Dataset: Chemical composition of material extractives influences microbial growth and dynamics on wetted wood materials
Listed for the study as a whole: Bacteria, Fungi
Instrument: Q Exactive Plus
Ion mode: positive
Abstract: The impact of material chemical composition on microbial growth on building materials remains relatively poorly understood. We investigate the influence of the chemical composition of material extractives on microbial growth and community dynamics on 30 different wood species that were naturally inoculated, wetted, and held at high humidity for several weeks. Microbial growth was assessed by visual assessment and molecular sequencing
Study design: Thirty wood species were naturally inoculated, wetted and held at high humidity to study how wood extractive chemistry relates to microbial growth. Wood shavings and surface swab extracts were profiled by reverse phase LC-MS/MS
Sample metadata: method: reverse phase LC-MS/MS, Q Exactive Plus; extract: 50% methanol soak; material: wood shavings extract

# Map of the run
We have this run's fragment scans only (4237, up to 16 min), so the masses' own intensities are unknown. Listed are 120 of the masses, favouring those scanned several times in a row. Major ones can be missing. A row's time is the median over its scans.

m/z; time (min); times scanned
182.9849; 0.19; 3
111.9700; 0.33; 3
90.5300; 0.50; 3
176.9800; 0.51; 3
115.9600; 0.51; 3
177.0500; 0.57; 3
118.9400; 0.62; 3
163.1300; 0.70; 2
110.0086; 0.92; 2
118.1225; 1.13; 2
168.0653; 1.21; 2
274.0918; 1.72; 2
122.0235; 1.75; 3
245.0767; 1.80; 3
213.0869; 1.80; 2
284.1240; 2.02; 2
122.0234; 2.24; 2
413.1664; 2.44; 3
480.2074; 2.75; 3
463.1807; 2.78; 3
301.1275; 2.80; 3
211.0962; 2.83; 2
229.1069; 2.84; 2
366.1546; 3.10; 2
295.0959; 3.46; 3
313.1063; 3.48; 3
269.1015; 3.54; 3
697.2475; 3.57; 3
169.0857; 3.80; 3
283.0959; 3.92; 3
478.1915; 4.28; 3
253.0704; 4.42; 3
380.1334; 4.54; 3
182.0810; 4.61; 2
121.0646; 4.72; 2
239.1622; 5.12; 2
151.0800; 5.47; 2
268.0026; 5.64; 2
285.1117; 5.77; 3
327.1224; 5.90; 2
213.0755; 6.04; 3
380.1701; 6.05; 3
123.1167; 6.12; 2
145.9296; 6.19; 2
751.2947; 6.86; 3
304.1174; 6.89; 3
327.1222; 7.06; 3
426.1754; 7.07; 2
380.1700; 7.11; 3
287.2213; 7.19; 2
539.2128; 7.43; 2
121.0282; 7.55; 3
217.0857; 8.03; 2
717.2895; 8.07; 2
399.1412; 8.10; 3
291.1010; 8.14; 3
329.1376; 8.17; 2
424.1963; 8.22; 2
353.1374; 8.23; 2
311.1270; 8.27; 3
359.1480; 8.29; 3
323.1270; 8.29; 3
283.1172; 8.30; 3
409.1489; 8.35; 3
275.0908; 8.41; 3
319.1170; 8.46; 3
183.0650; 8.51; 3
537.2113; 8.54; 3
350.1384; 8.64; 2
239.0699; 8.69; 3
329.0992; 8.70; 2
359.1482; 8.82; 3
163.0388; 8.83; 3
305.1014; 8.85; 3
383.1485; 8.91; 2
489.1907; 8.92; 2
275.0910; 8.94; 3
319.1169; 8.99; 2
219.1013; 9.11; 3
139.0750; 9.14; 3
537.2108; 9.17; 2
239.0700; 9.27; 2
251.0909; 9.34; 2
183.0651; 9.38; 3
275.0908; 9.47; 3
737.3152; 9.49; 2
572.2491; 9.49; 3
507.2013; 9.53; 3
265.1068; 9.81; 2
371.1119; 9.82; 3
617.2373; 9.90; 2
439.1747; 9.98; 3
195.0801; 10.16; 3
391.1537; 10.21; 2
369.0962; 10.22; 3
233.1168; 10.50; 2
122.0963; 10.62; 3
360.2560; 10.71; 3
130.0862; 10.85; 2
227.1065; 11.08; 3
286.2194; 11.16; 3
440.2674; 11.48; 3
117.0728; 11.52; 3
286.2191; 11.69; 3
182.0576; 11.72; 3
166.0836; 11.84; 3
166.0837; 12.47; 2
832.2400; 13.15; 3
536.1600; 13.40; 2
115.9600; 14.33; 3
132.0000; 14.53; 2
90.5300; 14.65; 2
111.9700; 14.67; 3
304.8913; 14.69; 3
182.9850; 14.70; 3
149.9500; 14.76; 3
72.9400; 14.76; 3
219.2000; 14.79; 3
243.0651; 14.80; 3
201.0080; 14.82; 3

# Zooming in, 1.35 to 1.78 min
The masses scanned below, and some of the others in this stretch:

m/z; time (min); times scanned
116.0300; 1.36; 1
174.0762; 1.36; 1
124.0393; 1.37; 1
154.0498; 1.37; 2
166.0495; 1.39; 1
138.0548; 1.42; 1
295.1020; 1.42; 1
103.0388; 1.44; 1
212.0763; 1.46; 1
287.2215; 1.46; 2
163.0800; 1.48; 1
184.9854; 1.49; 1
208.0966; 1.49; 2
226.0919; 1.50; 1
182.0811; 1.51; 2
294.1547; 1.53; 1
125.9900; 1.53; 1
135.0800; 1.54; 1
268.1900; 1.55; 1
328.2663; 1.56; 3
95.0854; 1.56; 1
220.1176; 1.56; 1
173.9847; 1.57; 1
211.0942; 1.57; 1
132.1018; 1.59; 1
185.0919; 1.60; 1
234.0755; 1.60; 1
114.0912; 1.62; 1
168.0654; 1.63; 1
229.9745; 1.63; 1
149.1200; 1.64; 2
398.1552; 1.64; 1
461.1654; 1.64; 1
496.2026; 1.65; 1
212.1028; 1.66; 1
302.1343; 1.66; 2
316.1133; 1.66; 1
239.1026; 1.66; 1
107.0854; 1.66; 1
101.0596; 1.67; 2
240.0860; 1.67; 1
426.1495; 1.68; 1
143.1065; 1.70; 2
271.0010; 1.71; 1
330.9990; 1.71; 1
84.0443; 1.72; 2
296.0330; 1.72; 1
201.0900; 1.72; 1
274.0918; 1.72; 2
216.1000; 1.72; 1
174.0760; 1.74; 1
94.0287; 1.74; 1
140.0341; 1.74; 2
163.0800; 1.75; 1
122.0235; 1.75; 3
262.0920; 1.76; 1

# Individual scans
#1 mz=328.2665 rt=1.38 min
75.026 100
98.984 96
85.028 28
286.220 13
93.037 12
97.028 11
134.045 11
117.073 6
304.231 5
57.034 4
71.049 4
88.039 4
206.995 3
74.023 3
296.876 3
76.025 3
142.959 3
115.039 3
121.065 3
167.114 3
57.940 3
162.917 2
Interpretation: Precursor loses C3H6 to 286.220. Low-mass fragments fit 85.028 C4H5O2+.

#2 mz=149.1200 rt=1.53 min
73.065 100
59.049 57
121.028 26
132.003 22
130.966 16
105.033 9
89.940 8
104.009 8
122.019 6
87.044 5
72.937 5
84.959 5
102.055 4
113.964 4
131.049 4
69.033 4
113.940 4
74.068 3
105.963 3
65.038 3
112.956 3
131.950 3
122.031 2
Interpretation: No annotation.

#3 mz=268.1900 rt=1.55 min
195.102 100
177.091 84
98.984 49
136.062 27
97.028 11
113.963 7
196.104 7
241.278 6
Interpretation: Ion formula C15H26NO3+; adduct and structure open. Much of the strong signal is not assigned to this ion.

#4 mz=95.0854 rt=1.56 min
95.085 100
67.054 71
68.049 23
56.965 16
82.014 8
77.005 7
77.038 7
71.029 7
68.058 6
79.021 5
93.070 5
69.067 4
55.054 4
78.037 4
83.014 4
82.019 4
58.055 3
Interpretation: Ion C7H11+, likely [M+H-H2O]+ of C7H12O; structure open. A better scan would help confirm this.
Peak assignments:
  95.085 precursor
  67.054 C5H7+ loss of C2H4
  55.054 C4H7+ loss of C3H4
Chance of each structure for C7H12O [M+H-H2O]+:
  2E,4Z-Heptadien-1-ol, CCC=CC=CCO 0.17
  other 0.83

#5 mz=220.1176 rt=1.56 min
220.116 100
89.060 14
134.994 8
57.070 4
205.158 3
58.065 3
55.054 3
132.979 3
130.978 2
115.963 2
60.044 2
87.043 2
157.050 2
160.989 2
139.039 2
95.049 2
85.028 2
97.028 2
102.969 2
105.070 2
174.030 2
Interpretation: Precursor loses C6H10O5 to 58.065. Low-mass fragments fit 89.060 C4H9O2+, 87.043 C4H7O2+, 60.044 C2H6NO+, 58.065 C3H8N+, 57.070 C4H9+, 55.054 C4H7+. Possible markers: 89.060 (polyethylene glycol unit).

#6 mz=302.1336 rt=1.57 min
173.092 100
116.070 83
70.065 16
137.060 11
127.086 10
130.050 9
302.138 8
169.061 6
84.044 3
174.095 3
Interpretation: Ion C12H20N3O6+, likely [M+H]+ of C12H19N3O6; structure open. Likely class: Carboxylic acids and derivatives.
Peak assignments:
  173.092 C7H13N2O3+
  169.061 C7H9N2O3+
  137.060 C8H9O2+
  130.050 C5H8NO3+
  127.086 C6H11N2O+
  116.070 C5H10NO2+
  70.065 C4H8N+
Chance of each structure for C12H19N3O6 [M+H]+:
  NC(CCC(=O)NCC(=O)N1CCCC1C(=O)O)C(=O)O (in silico) 0.22
  other 0.78

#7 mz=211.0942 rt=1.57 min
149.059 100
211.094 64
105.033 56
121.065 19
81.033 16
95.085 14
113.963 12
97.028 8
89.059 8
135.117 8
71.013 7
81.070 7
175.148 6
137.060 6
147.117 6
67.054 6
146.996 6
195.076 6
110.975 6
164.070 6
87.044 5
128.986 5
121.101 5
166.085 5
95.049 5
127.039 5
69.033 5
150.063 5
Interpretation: Tentative composition C9H16NaO4+. Another ion of the same compound would help confirm this.

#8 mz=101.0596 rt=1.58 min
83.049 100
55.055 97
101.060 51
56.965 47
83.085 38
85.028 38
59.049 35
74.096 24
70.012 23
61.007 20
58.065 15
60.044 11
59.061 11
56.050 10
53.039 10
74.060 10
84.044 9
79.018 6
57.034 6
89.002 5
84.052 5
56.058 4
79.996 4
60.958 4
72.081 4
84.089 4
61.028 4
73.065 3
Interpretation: Ion C5H9O2+, likely [M+H]+ of C5H8O2; structure open.
Peak assignments:
  101.060 precursor
  85.028 C4H5O2+ loss of CH4
  83.049 C5H7O+ loss of H2O
  59.049 C3H7O+ loss of C2H2O
  57.034 C3H5O+ loss of C2H4O
  55.055 C4H7+ loss of CH2O2
  53.039 C4H5+ loss of CH4O2
Chance of each structure for C5H8O2 [M+H]+:
  Acetylacetone, CC(=O)CC(C)=O 0.25
  4-Oxopentanal, CC(=O)CCC=O 0.11
  Glutaraldehyde, O=CCCCC=O 0.07
  5-valerolactone, O=C1CCCCO1 0.06
  other 0.51

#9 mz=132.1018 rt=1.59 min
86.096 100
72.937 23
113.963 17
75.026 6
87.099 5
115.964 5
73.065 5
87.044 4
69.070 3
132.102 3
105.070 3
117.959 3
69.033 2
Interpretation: Ion C6H14NO2+, likely [M+H]+ of C6H13NO2; structure open. Likely class: Carboxylic acids and derivatives.
Peak assignments:
  132.102 precursor
  86.096 C5H12N+ loss of CH2O2
  73.065 C4H9O+ loss of C2H5NO
Chance of each structure for C6H13NO2 [M+H]+:
  Leucine, CC(C)CC(N)C(=O)O 0.25
  Isoleucine, CCC(C)C(N)C(=O)O 0.11
  Norleucine, CCCCC(N)C(=O)O 0.03
  other 0.61

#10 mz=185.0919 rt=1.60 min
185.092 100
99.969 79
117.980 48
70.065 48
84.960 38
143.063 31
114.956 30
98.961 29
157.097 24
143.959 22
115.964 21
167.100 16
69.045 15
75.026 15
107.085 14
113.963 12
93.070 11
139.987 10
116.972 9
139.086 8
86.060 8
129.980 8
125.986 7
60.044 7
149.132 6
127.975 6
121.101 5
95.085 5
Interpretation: Tentative composition C8H13N2O3+. Another ion of the same compound would help confirm this. Much of the strong signal is not assigned to this ion.

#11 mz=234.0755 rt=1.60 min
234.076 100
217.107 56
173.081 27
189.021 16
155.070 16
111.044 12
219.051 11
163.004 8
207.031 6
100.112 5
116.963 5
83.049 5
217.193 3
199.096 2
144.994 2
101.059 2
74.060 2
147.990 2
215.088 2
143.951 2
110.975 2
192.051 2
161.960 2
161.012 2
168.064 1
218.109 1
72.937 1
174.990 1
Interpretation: Ion C12H12NO4+, likely [M+H]+ of C12H11NO4; structure open.

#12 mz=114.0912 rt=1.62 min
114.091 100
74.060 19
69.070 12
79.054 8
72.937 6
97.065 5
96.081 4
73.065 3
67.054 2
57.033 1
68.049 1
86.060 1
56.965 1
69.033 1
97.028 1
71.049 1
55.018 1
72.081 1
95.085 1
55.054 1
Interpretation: Ion formula C6H12NO+; adduct and structure open.
Peak assignments:
  114.091 precursor
  97.065 C6H9O+ loss of NH3
  96.081 C6H10N+ loss of H2O
  86.060 C4H8NO+ loss of C2H4
  79.054 C6H7+ loss of H2O + NH3
  74.060 C3H8NO+ loss of C3H4
  73.065 C4H9O+ loss of C2H3N
  69.070 C5H9+ loss of CH3NO
  69.033 C4H5O+ loss of C2H7N
  68.049 C4H6N+ loss of C2H6O
  67.054 C5H7+ loss of CH5NO
  57.033 C3H5O+ loss of C3H7N

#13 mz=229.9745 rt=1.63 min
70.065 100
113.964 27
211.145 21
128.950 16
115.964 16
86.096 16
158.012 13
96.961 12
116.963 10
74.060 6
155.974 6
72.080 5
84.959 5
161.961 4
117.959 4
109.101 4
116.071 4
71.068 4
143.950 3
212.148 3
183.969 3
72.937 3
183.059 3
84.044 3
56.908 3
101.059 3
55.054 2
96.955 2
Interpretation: Reads as inorganic or metal-containing ion. A better scan would help confirm this.

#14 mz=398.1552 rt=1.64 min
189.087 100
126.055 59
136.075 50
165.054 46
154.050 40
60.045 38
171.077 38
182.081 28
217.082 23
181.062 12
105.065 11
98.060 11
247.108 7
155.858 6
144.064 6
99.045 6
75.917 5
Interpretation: Ion C17H24N3O8+, likely [M+H]+ of C17H23N3O8; structure open.
Peak assignments:
  247.108 C13H15N2O3+
  217.082 C8H13N2O5+
  189.087 C7H13N2O4+
  182.081 C9H12NO3+
  181.062 C8H9N2O3+
  171.077 C7H11N2O3+
  165.054 C9H9O3+
  154.050 C7H8NO3+
  144.064 C6H10NO3+
  136.075 C8H10NO+
  126.055 C6H8NO2+
  105.065 C3H9N2O2+
  99.045 C5H7O2+
  98.060 C5H8NO+
  60.045 C2H6NO+
Chance of each structure for C17H23N3O8 [M+H]+:
  Ser-Glu-Tyr, NC(CO)C(=O)NC(CCC(=O)O)C(=O)NC(Cc1ccc(O)cc1)C(=O)O 0.49
  other 0.51

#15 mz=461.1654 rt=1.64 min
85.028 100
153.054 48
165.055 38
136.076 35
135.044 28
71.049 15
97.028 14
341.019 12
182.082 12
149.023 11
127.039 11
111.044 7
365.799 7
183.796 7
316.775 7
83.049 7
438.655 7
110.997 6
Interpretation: Tentative composition C20H29O12+.
Peak assignments:
  165.055 C9H9O3+
  153.054 C8H9O3+
  149.023 C8H5O3+
  135.044 C8H7O2+
  127.039 C6H7O3+
  111.044 C6H7O2+
  97.028 C5H5O2+
  85.028 C4H5O2+
  83.049 C5H7O+
  71.049 C4H7O+

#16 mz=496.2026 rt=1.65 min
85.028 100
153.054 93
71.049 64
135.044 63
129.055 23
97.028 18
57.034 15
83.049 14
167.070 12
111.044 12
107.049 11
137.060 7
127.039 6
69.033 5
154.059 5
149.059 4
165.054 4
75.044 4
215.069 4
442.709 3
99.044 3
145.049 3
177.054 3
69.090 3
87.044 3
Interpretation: Ion C20H34NO13+, likely [M+NH4]+ of C20H30O13; structure open.
Peak assignments:
  167.070 C9H11O3+
  165.054 C9H9O3+
  153.054 C8H9O3+
  149.059 C9H9O2+
  137.060 C8H9O2+
  135.044 C8H7O2+
  129.055 C6H9O3+
  127.039 C6H7O3+
  111.044 C6H7O2+
  107.049 C7H7O+
  97.028 C5H5O2+
  85.028 C4H5O2+
  83.049 C5H7O+
  75.044 C3H7O2+
  71.049 C4H7O+
  69.033 C4H5O+
  57.034 C3H5O+

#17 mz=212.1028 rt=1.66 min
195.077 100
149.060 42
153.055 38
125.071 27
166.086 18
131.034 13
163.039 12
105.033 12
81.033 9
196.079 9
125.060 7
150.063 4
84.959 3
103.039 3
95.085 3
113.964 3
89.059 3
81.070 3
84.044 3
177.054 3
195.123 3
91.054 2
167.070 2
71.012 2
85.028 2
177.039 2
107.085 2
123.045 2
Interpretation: Ion formula C9H14N3O3+; adduct and structure open.
Peak assignments:
  195.077 C9H11N2O3+ loss of NH3
  153.055 C8H9O3+ loss of CH5N3
  125.071 C6H9N2O+ loss of C3H5NO2
  125.060 C7H9O2+ loss of C2H5N3O
  105.033 C7H5O+
  81.033 C5H5O+

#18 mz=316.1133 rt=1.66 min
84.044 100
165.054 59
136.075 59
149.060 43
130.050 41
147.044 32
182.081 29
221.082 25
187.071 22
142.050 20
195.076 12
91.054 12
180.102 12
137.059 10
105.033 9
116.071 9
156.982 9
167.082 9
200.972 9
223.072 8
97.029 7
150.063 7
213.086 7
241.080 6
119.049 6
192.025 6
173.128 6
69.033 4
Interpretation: Tentative composition C12H18N3O7+.
Peak assignments:
  241.080 C10H13N2O5+ loss of C2H5NO2
  223.072 C10H11N2O4+ loss of C2H7NO3
  213.086 C9H13N2O4+
  195.076 C9H11N2O3+
  192.025 C4H6N3O6+
  187.071 C7H11N2O4+
  182.081 C9H12NO3+
  180.102 C10H14NO2+
  167.082 C8H11N2O2+
  165.054 C9H9O3+
  149.060 C9H9O2+
  147.044 C9H7O2+
  142.050 C6H8NO3+
  137.059 C8H9O2+
  136.075 C8H10NO+
  130.050 C5H8NO3+
  119.049 C8H7O+
  116.071 C5H10NO2+
  105.033 C7H5O+
  97.029 C5H5O2+
  91.054 C7H7+
  84.044 C4H6NO+
  69.033 C4H5O+

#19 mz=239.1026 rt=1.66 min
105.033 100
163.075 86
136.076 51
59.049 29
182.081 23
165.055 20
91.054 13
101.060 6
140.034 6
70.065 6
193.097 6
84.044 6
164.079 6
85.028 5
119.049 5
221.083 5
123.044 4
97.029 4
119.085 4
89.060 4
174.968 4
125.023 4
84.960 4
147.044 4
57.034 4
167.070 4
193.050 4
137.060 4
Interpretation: Ion C11H15N2O4+, likely [M+H]+ of C11H14N2O4; structure open.
Peak assignments:
  193.097 C10H13N2O2+ loss of CH2O2
  182.081 C9H12NO3+ loss of C2H3NO
  165.055 C9H9O3+ loss of C2H6N2O
  163.075 C10H11O2+ loss of CH4N2O2
  140.034 C6H6NO3+ loss of C5H9NO
  136.076 C8H10NO+
  123.044 C7H7O2+
  119.085 C9H11+
  119.049 C8H7O+
  105.033 C7H5O+
  101.060 C5H9O2+
  97.029 C5H5O2+
  91.054 C7H7+
  89.060 C4H9O2+
  85.028 C4H5O2+
  84.044 C4H6NO+
  70.065 C4H8N+
  59.049 C3H7O+
Chance of each structure for C11H14N2O4 [M+H]+:
  Gly-Tyr, NCC(=O)NC(Cc1ccc(O)cc1)C(=O)O 0.11
  other 0.89

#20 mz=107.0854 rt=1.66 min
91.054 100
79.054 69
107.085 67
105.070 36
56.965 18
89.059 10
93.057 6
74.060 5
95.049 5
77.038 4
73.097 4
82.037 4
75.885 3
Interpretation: Ion formula C8H11+; adduct and structure open.
Peak assignments:
  107.085 precursor
  91.054 C7H7+ loss of CH4
  79.054 C6H7+ loss of C2H4
  77.038 C6H5+ loss of C2H6
Chance of each structure for C8H12O [M+H-H2O]+:
  2,5-dimethylcyclohexa-2,4-dien-1-ol, CC1=CC=C(C)C(O)C1 0.07
  1,5-dimethylcyclohexa-2,4-dien-1-ol, CC1=CC=CC(C)(O)C1 0.06
  1,4-dimethylcyclohexa-2,4-dien-1-ol, CC1=CCC(C)(O)C=C1 0.05
  other 0.82

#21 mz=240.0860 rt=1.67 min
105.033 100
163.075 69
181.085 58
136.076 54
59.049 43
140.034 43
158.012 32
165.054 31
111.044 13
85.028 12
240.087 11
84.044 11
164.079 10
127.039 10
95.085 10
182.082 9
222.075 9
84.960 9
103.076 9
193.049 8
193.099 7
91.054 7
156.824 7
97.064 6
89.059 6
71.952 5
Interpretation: Tentative composition C11H14NO5+.
Peak assignments:
  240.087 precursor
  222.075 C11H12NO4+ loss of H2O
  193.049 C10H9O4+ loss of CH5NO
  182.082 C9H12NO3+ loss of C2H2O2
  181.085 C10H13O3+ loss of CHNO2
  165.054 C9H9O3+ loss of C2H5NO2
  163.075 C10H11O2+ loss of CH3NO3
  140.034 C6H6NO3+
  136.076 C8H10NO+
  127.039 C6H7O3+
  111.044 C6H7O2+
  105.033 C7H5O+
  103.076 C5H11O2+
  97.064 C6H9O+
  95.085 C7H11+
  91.054 C7H7+
  89.059 C4H9O2+
  85.028 C4H5O2+
  84.044 C4H6NO+
  59.049 C3H7O+

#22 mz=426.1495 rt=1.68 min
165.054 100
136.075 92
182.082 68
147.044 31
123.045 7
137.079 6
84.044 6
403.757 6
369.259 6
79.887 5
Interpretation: Ranked ion formulas (unconfirmed): C18H24N3O9+ 0.16.

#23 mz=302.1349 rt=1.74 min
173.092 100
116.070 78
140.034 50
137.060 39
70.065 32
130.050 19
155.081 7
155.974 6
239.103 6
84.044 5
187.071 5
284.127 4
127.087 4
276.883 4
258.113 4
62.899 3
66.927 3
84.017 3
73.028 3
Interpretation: Ion C12H20N3O6+, likely [M+H]+ of C12H19N3O6; structure open. Likely class: Carboxylic acids and derivatives.
Peak assignments:
  239.103 C11H15N2O4+ loss of CH5NO2
  187.071 C7H11N2O4+
  173.092 C7H13N2O3+
  155.081 C7H11N2O2+
  140.034 C6H6NO3+
  137.060 C8H9O2+
  130.050 C5H8NO3+
  127.087 C6H11N2O+
  116.070 C5H10NO2+
  84.044 C4H6NO+
  70.065 C4H8N+
Chance of each structure for C12H19N3O6 [M+H]+:
  NC(CCC(=O)NCC(=O)N1CCCC1C(=O)O)C(=O)O (in silico) 0.22
  other 0.78

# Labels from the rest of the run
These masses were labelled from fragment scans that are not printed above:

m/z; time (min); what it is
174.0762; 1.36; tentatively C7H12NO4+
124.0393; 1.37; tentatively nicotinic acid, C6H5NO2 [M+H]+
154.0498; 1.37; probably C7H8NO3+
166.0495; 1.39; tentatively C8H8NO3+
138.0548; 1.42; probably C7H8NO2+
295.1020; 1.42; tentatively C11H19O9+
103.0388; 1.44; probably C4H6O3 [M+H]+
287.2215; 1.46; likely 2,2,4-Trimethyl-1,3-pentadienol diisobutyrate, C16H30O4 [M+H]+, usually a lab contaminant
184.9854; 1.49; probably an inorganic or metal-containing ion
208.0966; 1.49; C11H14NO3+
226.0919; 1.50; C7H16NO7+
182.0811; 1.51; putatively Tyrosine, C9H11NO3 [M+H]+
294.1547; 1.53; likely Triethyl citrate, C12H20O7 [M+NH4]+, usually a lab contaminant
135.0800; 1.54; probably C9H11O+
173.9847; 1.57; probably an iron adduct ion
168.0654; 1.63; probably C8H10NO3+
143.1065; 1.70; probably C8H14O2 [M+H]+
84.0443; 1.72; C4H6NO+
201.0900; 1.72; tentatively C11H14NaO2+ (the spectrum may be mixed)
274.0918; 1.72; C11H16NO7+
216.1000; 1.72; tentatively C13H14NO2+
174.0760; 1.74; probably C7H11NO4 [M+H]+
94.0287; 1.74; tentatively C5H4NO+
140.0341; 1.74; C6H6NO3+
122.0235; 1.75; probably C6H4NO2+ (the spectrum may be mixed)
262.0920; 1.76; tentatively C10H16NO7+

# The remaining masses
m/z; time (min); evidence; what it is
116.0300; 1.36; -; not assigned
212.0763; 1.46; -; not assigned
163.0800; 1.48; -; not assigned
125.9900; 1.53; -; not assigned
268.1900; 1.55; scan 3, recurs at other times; probably C15H26NO3+ (the spectrum may be mixed) (perhaps background, or a peak's tail)
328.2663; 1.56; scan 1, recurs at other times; not assigned (perhaps background, or a peak's tail)
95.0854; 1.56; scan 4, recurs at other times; probably C7H12O [M+H-H2O]+ (perhaps background, or a peak's tail)
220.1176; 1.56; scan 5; not assigned
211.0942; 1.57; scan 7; tentatively C9H16NaO4+
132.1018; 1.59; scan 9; probably C6H13NO2 [M+H]+
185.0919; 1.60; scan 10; tentatively C8H13N2O3+ (the spectrum may be mixed)
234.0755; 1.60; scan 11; probably C12H11NO4 [M+H]+
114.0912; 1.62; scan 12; C6H12NO+
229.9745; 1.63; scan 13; probably an inorganic or metal-containing ion
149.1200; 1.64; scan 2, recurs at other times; not assigned (perhaps background, or a peak's tail)
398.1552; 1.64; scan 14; probably C17H23N3O8 [M+H]+
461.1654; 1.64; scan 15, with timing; probably [M+H-H2O]+ of the molecule that gives 496.2026 (C20H30O13)
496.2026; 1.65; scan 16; probably C20H30O13 [M+NH4]+
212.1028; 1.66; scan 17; C9H14N3O3+
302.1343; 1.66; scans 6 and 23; probably C12H19N3O6 [M+H]+
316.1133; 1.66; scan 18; tentatively C12H18N3O7+
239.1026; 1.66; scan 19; probably C11H14N2O4 [M+H]+
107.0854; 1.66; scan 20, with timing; probably [M+H-2H2O]+ of the molecule that gives 143.1065 (C8H14O2)
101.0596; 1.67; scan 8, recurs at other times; probably C5H8O2 [M+H]+ (perhaps background, or a peak's tail)
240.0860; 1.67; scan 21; tentatively C11H14NO5+
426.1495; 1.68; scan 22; not assigned
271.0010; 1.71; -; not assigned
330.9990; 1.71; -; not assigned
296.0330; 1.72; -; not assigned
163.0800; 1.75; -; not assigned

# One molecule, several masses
- At 1.65 min, 2 masses probably come from one molecule, C20H30O13: 496.2026 [M+NH4]+ and 461.1654 [M+H-H2O]+.
- At 1.70 min, 2 masses probably come from one molecule, C8H14O2: 143.1065 [M+H]+ and 107.0854 [M+H-2H2O]+.